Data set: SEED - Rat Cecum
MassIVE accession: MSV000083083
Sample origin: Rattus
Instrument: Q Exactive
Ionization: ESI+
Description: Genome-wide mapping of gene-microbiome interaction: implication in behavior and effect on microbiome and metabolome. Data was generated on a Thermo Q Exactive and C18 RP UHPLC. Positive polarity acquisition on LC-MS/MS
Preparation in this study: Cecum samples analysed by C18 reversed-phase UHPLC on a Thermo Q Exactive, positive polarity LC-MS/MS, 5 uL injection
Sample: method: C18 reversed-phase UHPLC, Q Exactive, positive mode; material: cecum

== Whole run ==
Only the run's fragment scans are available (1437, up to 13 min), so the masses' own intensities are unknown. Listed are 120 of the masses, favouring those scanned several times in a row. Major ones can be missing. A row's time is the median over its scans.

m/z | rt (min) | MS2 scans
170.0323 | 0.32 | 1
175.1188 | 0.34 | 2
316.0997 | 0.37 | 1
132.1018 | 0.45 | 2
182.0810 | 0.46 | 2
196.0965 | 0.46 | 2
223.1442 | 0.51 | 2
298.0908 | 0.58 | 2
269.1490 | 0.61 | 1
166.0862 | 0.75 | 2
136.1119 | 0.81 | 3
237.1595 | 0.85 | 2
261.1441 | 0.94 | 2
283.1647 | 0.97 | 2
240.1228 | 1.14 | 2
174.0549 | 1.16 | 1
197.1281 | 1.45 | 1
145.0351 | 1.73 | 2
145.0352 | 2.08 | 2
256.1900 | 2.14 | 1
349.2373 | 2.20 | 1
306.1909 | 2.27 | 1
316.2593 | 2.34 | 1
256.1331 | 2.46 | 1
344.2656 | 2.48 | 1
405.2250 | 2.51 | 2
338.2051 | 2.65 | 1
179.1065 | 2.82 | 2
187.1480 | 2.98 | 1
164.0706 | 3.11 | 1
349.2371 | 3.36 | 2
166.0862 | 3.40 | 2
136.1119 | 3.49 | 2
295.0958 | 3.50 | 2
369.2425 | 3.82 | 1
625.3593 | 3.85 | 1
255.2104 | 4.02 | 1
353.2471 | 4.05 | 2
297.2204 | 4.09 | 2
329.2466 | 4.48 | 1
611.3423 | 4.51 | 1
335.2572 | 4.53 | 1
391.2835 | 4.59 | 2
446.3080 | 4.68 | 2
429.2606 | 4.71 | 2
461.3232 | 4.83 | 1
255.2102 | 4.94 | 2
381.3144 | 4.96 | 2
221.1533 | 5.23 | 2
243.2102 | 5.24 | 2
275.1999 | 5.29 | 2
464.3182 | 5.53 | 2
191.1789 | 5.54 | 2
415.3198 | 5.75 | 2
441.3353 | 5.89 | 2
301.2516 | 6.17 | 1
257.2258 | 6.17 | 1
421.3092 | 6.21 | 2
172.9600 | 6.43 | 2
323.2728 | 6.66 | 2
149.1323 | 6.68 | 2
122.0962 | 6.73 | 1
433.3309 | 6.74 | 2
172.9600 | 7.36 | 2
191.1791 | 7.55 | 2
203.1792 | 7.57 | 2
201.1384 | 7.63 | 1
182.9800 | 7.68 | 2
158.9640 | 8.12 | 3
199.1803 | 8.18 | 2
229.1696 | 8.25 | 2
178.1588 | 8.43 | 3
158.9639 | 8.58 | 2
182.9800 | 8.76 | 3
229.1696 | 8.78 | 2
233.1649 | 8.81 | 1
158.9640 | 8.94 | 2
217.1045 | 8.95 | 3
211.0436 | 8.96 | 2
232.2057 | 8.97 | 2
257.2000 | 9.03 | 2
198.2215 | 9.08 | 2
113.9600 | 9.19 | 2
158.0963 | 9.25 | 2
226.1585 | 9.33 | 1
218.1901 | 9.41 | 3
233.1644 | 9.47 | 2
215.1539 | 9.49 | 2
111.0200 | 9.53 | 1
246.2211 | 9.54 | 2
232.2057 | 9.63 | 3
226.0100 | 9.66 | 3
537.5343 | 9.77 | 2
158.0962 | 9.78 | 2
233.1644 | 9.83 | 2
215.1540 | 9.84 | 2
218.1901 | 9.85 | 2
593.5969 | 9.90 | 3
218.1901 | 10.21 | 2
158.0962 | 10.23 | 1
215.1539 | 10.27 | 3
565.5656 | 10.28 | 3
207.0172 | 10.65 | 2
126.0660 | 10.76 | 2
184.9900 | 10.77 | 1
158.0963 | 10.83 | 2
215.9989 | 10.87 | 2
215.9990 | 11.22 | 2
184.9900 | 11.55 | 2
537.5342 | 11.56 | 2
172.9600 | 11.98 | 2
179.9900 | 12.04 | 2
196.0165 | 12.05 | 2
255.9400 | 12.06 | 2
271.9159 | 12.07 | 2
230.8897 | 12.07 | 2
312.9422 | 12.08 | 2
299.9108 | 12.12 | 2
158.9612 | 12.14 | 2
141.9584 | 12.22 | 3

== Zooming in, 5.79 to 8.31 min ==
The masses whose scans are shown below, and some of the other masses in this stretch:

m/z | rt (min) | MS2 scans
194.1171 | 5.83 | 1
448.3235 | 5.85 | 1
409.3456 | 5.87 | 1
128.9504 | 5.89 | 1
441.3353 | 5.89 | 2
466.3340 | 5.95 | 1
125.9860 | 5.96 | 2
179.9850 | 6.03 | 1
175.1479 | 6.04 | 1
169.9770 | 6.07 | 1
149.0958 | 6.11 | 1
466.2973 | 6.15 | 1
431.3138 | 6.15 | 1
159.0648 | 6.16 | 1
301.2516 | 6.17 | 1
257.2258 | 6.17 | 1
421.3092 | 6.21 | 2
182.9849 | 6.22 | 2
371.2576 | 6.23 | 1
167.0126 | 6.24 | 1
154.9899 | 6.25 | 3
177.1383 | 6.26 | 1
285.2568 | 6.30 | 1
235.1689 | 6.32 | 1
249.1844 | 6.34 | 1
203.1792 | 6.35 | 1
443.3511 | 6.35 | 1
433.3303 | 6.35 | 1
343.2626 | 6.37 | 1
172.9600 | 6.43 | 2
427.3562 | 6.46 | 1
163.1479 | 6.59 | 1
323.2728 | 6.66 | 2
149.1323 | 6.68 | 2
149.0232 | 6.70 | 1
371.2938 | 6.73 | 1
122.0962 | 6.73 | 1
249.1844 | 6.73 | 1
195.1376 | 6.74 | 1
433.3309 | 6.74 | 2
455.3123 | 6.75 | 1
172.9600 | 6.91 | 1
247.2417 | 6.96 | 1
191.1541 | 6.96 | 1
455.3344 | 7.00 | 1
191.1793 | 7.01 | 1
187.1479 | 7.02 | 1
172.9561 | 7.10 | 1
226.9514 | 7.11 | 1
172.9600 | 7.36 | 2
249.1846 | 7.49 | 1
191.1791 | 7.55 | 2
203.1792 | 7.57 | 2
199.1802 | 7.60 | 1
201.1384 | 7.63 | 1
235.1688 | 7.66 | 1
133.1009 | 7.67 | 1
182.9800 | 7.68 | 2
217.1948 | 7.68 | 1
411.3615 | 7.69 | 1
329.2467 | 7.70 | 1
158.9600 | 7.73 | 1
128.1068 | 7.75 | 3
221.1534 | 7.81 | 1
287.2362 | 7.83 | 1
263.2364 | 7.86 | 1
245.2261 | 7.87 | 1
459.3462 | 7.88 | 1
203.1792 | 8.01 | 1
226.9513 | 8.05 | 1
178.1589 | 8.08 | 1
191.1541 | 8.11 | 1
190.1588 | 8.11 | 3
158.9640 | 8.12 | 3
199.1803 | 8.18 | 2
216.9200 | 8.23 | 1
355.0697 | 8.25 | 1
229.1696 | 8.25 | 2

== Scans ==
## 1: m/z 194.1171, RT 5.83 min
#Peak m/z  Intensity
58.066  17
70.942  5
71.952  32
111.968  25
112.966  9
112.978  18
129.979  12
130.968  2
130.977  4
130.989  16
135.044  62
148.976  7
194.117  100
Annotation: Likely formula C11H16NO2 ([M]+, ion C11H16NO2+).

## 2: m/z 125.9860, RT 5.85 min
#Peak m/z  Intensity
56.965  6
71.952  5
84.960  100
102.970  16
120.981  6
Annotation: Reads as calcium adduct ion (CaC3H4NO2+).

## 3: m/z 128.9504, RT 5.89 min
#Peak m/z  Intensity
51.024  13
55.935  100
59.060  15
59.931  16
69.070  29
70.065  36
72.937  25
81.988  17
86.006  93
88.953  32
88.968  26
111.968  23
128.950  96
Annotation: Reads as iron adduct ion (FeC2H3NO2+). This scan alone may not settle the call.

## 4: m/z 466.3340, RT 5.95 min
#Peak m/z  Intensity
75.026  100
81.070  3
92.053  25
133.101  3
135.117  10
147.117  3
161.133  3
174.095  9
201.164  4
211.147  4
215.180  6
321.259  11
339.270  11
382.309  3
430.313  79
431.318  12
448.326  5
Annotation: Tentatively CSCCNC(=O)CCC(C)C1CCC2C3CCC4CC(O)CCC4(C)C3CC(O)C12C or a related isomer (C27H47NO3S, [M+H]+).
Fragment ions:
  75.026 C3H7S+
  92.053 C3H10NS+
  135.117 C10H15+
  174.095 C8H16NOS+
  201.164 C15H21+
  211.147 C16H19+
  215.180 C16H23+
  339.270 C21H39OS+
  430.313 C27H44NOS+
  448.326 C27H46NO2S+
Possible structures for C27H47NO3S [M+H]+ (probability):
  CSCCNC(=O)CCC(C)C1CCC2C3CCC4CC(O)CCC4(C)C3CC(O)C12C: 0.40
  CSCCNC(=O)CCC(C)C1CCC2C3C(O)CC4CC(O)CCC4(C)C3CCC12C: 0.19
  something else: 0.41

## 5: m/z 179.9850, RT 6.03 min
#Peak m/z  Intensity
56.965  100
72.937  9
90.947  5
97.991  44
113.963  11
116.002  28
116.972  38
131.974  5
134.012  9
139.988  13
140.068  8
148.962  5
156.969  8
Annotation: Likely inorganic or metal-containing ion.

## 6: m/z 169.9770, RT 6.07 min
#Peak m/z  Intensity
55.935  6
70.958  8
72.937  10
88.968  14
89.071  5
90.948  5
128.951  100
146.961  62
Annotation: Likely inorganic or metal-containing ion.

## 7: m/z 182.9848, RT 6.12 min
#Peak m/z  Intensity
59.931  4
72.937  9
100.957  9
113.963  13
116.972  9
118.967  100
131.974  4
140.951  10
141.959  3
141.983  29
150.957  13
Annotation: Likely inorganic or metal-containing ion.

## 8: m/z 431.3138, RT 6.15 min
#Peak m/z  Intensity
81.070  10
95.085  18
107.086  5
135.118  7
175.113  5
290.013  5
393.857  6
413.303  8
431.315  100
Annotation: [M+H]+ of C27H42O4; best candidate, uncertain: 3beta-hydroxycholest-5-en-7-one-26-oate, CC(CCCC(C)C1CCC2C3C(=O)C=C4CC(O)CCC4(C)C3CCC12C)C(=O)O. This scan alone may not settle the call.
Fragment ions:
  81.070 C6H9+
  95.085 C7H11+
  107.086 C8H11+
  431.315 C27H43O4+ precursor
Possible structures for C27H42O4 [M+H]+ (probability):
  3beta-hydroxycholest-5-en-7-one-26-oate, CC(CCCC(C)C1CCC2C3C(=O)C=C4CC(O)CCC4(C)C3CCC12C)C(=O)O: 0.52
  CC1CCC(C(C)C2CCC3C4=CC(=O)C5CC(O)CCC5(C)C4CCC32C)OC1O: 0.04
  CC(CCCC(C)(C)O)C1CCC2C3C(=O)C=C4CC(O)C5OC5C4(C)C3CCC12C: 0.03
  something else: 0.41

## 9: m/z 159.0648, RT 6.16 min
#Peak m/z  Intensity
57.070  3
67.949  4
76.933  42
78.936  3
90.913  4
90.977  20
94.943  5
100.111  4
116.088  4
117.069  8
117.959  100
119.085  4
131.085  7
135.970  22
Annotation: Likely inorganic or metal-containing ion. This scan alone may not settle the call.

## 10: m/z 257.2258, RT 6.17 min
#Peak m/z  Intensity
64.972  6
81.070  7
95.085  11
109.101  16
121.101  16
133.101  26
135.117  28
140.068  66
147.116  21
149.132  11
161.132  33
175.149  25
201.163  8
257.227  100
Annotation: The ion is C19H29+.
Fragment ions:
  81.070 C6H9+
  95.085 C7H11+
  109.101 C8H13+
  121.101 C9H13+
  133.101 C10H13+
  135.117 C10H15+
  147.116 C11H15+
  149.132 C11H17+
  161.132 C12H17+
  175.149 C13H19+
  201.163 C15H21+
  257.227 C19H29+ precursor

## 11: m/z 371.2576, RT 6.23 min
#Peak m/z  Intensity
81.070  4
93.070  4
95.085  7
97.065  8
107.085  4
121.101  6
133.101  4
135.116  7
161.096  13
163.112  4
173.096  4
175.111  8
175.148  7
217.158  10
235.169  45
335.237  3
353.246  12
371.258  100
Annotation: Likely 3-oxochola-4,6-dien-24-oate, CC(CCC(=O)O)C1CCC2C3C=CC4=CC(=O)CCC4(C)C3CCC12C (C24H34O3, [M+H]+).
Fragment ions:
  81.070 C6H9+
  93.070 C7H9+
  95.085 C7H11+
  97.065 C6H9O+
  107.085 C8H11+
  121.101 C9H13+
  133.101 C10H13+
  135.116 C10H15+
  161.096 C11H13O+
  163.112 C11H15O+
  173.096 C12H13O+
  175.111 C12H15O+
  175.148 C13H19+
  217.158 C15H21O+
  235.169 C15H23O2+
  335.237 C24H31O+
  353.246 C24H33O2+
  371.258 C24H35O3+ precursor
Possible structures for C24H34O3 [M+H]+ (probability):
  3-oxochola-4,6-dien-24-oate, CC(CCC(=O)O)C1CCC2C3C=CC4=CC(=O)CCC4(C)C3CCC12C: 0.85
  C=CCC1CC2=CC(=O)CCC2(C)C2CCC3(C)C(CC(=O)O)CCC3C12: 0.03
  something else: 0.12

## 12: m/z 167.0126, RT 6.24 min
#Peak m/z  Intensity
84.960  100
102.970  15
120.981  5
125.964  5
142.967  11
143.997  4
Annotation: Likely inorganic or metal-containing ion.

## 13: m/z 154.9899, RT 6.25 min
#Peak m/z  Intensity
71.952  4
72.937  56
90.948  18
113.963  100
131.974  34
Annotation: Likely inorganic or metal-containing ion.

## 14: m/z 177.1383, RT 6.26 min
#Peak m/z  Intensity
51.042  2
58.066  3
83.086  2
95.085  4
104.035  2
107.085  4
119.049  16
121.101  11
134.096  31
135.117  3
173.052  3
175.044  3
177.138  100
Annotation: Likely formula C11H16N2 ([M+H]+, ion C11H17N2+).
Fragment ions:
  58.066 C3H8N+
  83.086 C6H11+
  95.085 C7H11+
  107.085 C8H11+
  121.101 C9H13+
  134.096 C9H12N+
  135.117 C10H15+
  177.138 C11H17N2+ precursor
Possible structures for C11H16N2 [M+H]+ (probability):
  1-(3-Methylphenyl)piperazine, Cc1cccc(N2CCNCC2)c1: 0.19
  1-(4-methylphenyl)piperazine, Cc1ccc(N2CCNCC2)cc1: 0.05
  Ortho-Methylphenylpiperazine, Cc1ccccc1N1CCNCC1: 0.03
  1-methyl-3-phenylpiperazine, CN1CCNC(c2ccccc2)C1: 0.03
  something else: 0.70

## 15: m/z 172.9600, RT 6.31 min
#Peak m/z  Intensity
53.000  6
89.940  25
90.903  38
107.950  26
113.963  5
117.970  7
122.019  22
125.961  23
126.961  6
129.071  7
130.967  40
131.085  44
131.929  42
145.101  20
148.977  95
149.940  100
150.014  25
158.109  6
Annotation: Likely inorganic or metal-containing ion.

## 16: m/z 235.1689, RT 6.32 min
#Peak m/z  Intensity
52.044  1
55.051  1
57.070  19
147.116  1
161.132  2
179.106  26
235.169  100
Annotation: Likely 3,5-Ditert-butyl-4-hydroxybenzaldehyde, CC(C)(C)c1cc(C=O)cc(C(C)(C)C)c1O (C15H22O2, [M+H]+).
Fragment ions:
  57.070 C4H9+ from *C(C)(C)C
  147.116 C11H15+
  161.132 C12H17+
  179.106 C11H15O2+ from *c1cc(C=O)cc(C(C)(C)C)c1O
  235.169 C15H23O2+ precursor
Possible structures for C15H22O2 [M+H]+ (probability):
  3,5-Ditert-butyl-4-hydroxybenzaldehyde, CC(C)(C)c1cc(C=O)cc(C(C)(C)C)c1O: 0.88
  3,5-Di-tert-butylsalicylaldehyde, CC(C)(C)c1cc(C=O)c(O)c(C(C)(C)C)c1: 0.06
  something else: 0.06

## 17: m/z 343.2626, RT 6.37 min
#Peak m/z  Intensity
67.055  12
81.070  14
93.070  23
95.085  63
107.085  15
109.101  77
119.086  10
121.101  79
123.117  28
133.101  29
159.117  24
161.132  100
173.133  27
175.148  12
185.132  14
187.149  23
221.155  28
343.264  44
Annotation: The ion is C23H35O2+.
Fragment ions:
  67.055 C5H7+
  81.070 C6H9+
  93.070 C7H9+
  95.085 C7H11+
  107.085 C8H11+
  109.101 C8H13+
  119.086 C9H11+
  121.101 C9H13+
  123.117 C9H15+
  133.101 C10H13+
  159.117 C12H15+
  161.132 C12H17+
  175.148 C13H19+
  185.132 C14H17+
  187.149 C14H19+
  343.264 C23H35O2+ precursor

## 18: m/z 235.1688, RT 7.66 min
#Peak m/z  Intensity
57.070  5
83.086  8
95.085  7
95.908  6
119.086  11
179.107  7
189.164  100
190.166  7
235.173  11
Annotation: The ion is C15H23O2+.
Fragment ions:
  57.070 C4H9+
  83.086 C6H11+
  95.085 C7H11+
  119.086 C9H11+
  179.107 C11H15O2+
  189.164 C14H21+

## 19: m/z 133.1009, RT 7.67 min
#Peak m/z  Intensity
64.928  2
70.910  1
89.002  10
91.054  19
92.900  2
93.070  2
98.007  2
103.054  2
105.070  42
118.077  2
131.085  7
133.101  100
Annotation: The ion is C10H13+.
Fragment ions:
  91.054 C7H7+
  103.054 C8H7+
  105.070 C8H9+
  133.101 C10H13+ precursor

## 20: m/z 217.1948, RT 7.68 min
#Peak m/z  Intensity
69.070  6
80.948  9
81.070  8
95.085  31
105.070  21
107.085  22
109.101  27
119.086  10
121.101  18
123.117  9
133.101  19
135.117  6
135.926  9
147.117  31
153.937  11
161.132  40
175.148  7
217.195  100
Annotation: The ion is C16H25+.
Fragment ions:
  69.070 C5H9+
  81.070 C6H9+
  95.085 C7H11+
  105.070 C8H9+
  107.085 C8H11+
  109.101 C8H13+
  119.086 C9H11+
  121.101 C9H13+
  123.117 C9H15+
  133.101 C10H13+
  135.117 C10H15+
  147.117 C11H15+
  161.132 C12H17+
  175.148 C13H19+
  217.195 C16H25+ precursor

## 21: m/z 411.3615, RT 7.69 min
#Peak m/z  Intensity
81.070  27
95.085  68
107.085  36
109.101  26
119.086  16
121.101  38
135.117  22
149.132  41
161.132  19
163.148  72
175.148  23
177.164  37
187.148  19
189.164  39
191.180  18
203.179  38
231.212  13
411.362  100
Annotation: The ion is C29H47O+. Class: Prenol lipids.
Fragment ions:
  81.070 C6H9+
  95.085 C7H11+
  107.085 C8H11+
  109.101 C8H13+
  119.086 C9H11+
  121.101 C9H13+
  135.117 C10H15+
  149.132 C11H17+
  161.132 C12H17+
  163.148 C12H19+
  175.148 C13H19+
  177.164 C13H21+
  187.148 C14H19+
  189.164 C14H21+
  203.179 C15H23+
  411.362 C29H47O+ precursor

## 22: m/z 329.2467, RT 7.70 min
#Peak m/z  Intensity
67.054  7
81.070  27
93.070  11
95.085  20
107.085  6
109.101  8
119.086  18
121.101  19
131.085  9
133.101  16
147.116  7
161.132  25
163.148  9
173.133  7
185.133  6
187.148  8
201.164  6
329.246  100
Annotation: The ion is C22H33O2+.
Fragment ions:
  67.054 C5H7+
  81.070 C6H9+
  93.070 C7H9+
  95.085 C7H11+
  107.085 C8H11+
  109.101 C8H13+
  119.086 C9H11+
  121.101 C9H13+
  131.085 C10H11+
  133.101 C10H13+
  147.116 C11H15+
  161.132 C12H17+
  163.148 C12H19+
  173.133 C13H17+
  185.133 C14H17+
  187.148 C14H19+
  201.164 C15H21+
  329.246 C22H33O2+ precursor

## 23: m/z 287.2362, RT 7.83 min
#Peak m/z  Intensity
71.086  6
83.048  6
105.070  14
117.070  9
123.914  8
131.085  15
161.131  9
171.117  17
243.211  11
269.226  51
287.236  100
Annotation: The ion is C20H31O+.
Fragment ions:
  71.086 C5H11+
  105.070 C8H9+
  117.070 C9H9+
  131.085 C10H11+
  171.117 C13H15+
  243.211 C18H27+
  269.226 C20H29+
  287.236 C20H31O+ precursor

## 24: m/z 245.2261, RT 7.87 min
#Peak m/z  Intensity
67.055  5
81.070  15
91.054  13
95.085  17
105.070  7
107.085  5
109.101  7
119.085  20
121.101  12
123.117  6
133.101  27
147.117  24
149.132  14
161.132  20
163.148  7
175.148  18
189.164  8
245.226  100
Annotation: The ion is C18H29+.
Fragment ions:
  67.055 C5H7+
  81.070 C6H9+
  91.054 C7H7+
  95.085 C7H11+
  105.070 C8H9+
  107.085 C8H11+
  109.101 C8H13+
  119.085 C9H11+
  121.101 C9H13+
  123.117 C9H15+
  133.101 C10H13+
  147.117 C11H15+
  149.132 C11H17+
  161.132 C12H17+
  163.148 C12H19+
  175.148 C13H19+
  189.164 C14H21+
  245.226 C18H29+ precursor

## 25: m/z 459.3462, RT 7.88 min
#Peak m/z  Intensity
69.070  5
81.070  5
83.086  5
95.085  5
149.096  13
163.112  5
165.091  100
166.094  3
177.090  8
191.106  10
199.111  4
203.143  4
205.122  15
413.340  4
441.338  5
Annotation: The ion is C29H47O4+. Class: Prenol lipids.
Fragment ions:
  69.070 C5H9+
  81.070 C6H9+
  83.086 C6H11+
  95.085 C7H11+
  149.096 C10H13O+
  163.112 C11H15O+
  165.091 C10H13O2+
  177.090 C11H13O2+
  191.106 C12H15O2+
  205.122 C13H17O2+

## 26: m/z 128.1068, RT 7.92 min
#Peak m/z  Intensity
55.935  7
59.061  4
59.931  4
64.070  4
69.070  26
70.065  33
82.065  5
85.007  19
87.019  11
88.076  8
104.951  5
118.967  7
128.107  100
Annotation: The ion is C7H14NO+.
Fragment ions:
  69.070 C5H9+
  70.065 C4H8N+
  82.065 C5H8N+
  88.076 C4H10NO+
  128.107 C7H14NO+ precursor

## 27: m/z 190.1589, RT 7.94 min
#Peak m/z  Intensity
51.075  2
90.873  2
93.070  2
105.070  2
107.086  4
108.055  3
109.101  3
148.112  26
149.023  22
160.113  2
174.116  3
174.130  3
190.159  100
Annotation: The ion is C13H20N+.
Fragment ions:
  93.070 C7H9+
  105.070 C8H9+
  107.086 C8H11+
  109.101 C8H13+
  148.112 C10H14N+
  160.113 C11H14N+
  190.159 C13H20N+ precursor
Possible structures for C13H19N [M+H]+ (probability):
  3,3-dimethyl-6-propan-2-yl-1,2-dihydroindole, CC(C)c1ccc2c(c1)NCC2(C)C: 0.04
  2-methyl-8-propan-2-yl-1,2,3,4-tetrahydroquinoline, CC1CCc2cccc(C(C)C)c2N1: 0.04
  3,3-dimethyl-7-propan-2-yl-1,2-dihydroindole, CC(C)c1cccc2c1NCC2(C)C: 0.04
  something else: 0.88

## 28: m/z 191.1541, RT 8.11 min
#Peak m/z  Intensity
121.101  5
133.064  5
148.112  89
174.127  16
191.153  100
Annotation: Likely formula C12H18N2 ([M+H]+, ion C12H19N2+).
Fragment ions:
  121.101 C9H13+
  148.112 C10H14N+
  174.127 C12H16N+
  191.153 C12H19N2+ precursor

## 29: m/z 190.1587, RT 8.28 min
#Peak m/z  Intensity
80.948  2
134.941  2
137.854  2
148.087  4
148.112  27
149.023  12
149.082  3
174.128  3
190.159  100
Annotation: The ion is C13H20N+.
Fragment ions:
  148.112 C10H14N+
  174.128 C12H16N+
  190.159 C13H20N+ precursor
Possible structures for C13H19N [M+H]+ (probability):
  3,3-dimethyl-6-propan-2-yl-1,2-dihydroindole, CC(C)c1ccc2c(c1)NCC2(C)C: 0.04
  2-methyl-8-propan-2-yl-1,2,3,4-tetrahydroquinoline, CC1CCc2cccc(C(C)C)c2N1: 0.04
  3,3-dimethyl-7-propan-2-yl-1,2-dihydroindole, CC(C)c1cccc2c1NCC2(C)C: 0.04
  something else: 0.88

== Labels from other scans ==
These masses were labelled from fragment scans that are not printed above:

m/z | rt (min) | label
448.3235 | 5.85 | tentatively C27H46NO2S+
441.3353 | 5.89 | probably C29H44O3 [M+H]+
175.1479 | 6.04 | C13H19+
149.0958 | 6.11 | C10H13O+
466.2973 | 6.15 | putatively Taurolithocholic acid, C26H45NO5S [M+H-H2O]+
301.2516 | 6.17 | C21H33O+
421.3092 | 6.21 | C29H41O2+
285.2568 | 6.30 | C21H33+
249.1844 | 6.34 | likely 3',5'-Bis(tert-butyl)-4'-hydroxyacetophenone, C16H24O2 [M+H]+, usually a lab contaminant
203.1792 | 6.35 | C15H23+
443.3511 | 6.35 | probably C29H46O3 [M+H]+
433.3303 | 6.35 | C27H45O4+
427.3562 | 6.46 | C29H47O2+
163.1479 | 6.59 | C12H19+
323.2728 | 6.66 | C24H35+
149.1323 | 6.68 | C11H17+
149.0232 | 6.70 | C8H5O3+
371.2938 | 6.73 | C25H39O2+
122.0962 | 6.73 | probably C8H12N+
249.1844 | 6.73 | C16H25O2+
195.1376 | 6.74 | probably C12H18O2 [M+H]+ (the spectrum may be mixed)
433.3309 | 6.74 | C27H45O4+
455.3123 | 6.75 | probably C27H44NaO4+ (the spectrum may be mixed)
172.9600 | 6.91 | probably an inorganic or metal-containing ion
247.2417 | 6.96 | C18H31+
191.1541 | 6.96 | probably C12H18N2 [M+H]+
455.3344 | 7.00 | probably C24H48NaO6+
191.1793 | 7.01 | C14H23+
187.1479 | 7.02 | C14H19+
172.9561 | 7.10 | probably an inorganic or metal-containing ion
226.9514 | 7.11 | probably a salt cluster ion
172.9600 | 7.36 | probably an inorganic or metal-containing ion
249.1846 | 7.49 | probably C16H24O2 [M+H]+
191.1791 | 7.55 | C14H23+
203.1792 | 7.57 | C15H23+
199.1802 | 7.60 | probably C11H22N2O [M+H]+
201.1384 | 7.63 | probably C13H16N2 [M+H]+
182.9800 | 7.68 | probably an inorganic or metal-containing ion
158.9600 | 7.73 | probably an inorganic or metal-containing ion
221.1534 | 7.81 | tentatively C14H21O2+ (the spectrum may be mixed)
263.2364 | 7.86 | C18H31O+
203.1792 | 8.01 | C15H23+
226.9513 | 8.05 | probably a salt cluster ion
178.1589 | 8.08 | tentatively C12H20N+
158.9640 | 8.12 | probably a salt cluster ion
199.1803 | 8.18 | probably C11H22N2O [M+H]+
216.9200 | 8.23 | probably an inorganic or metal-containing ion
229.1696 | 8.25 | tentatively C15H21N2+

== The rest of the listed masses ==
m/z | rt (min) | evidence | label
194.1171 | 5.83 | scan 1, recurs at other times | probably C11H16NO2 [M]+ (perhaps background, or a peak's tail)
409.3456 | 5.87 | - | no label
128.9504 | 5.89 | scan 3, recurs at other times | probably an iron adduct ion (perhaps background, or a peak's tail)
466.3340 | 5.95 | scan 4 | tentatively CSCCNC(=O)CCC(C)C1CCC2C3CCC4CC(O)CCC4(C)C3CC(O)C12C or an isomer, C27H47NO3S [M+H]+
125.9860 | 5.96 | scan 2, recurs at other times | probably a calcium adduct ion (perhaps background, or a peak's tail)
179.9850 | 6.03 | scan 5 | probably an inorganic or metal-containing ion
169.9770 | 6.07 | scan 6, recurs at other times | probably an inorganic or metal-containing ion (perhaps background, or a peak's tail)
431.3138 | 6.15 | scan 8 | tentatively 3beta-hydroxycholest-5-en-7-one-26-oate, C27H42O4 [M+H]+
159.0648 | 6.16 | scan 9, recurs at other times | probably an inorganic or metal-containing ion (perhaps background, or a peak's tail)
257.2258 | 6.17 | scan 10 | C19H29+
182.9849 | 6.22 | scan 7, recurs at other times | probably an inorganic or metal-containing ion (perhaps background, or a peak's tail)
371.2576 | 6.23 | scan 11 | likely 3-oxochola-4,6-dien-24-oate, C24H34O3 [M+H]+
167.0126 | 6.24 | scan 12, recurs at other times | probably an inorganic or metal-containing ion (perhaps background, or a peak's tail)
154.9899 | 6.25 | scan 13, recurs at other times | probably an inorganic or metal-containing ion (perhaps background, or a peak's tail)
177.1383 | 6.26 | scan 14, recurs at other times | probably C11H16N2 [M+H]+ (perhaps background, or a peak's tail)
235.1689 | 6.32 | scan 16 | likely 3,5-Ditert-butyl-4-hydroxybenzaldehyde, C15H22O2 [M+H]+, usually a lab contaminant
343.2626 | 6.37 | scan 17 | C23H35O2+
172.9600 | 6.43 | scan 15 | probably an inorganic or metal-containing ion
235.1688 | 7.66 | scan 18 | C15H23O2+
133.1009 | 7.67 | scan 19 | C10H13+
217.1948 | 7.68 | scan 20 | C16H25+
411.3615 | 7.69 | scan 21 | C29H47O+
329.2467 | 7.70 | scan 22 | C22H33O2+
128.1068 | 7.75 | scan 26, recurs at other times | C7H14NO+ (perhaps background, or a peak's tail)
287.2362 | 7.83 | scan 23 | C20H31O+
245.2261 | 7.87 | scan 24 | C18H29+
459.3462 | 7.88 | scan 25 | C29H47O4+
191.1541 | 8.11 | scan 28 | probably C12H18N2 [M+H]+
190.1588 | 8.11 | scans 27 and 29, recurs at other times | C13H20N+ (perhaps background, or a peak's tail)
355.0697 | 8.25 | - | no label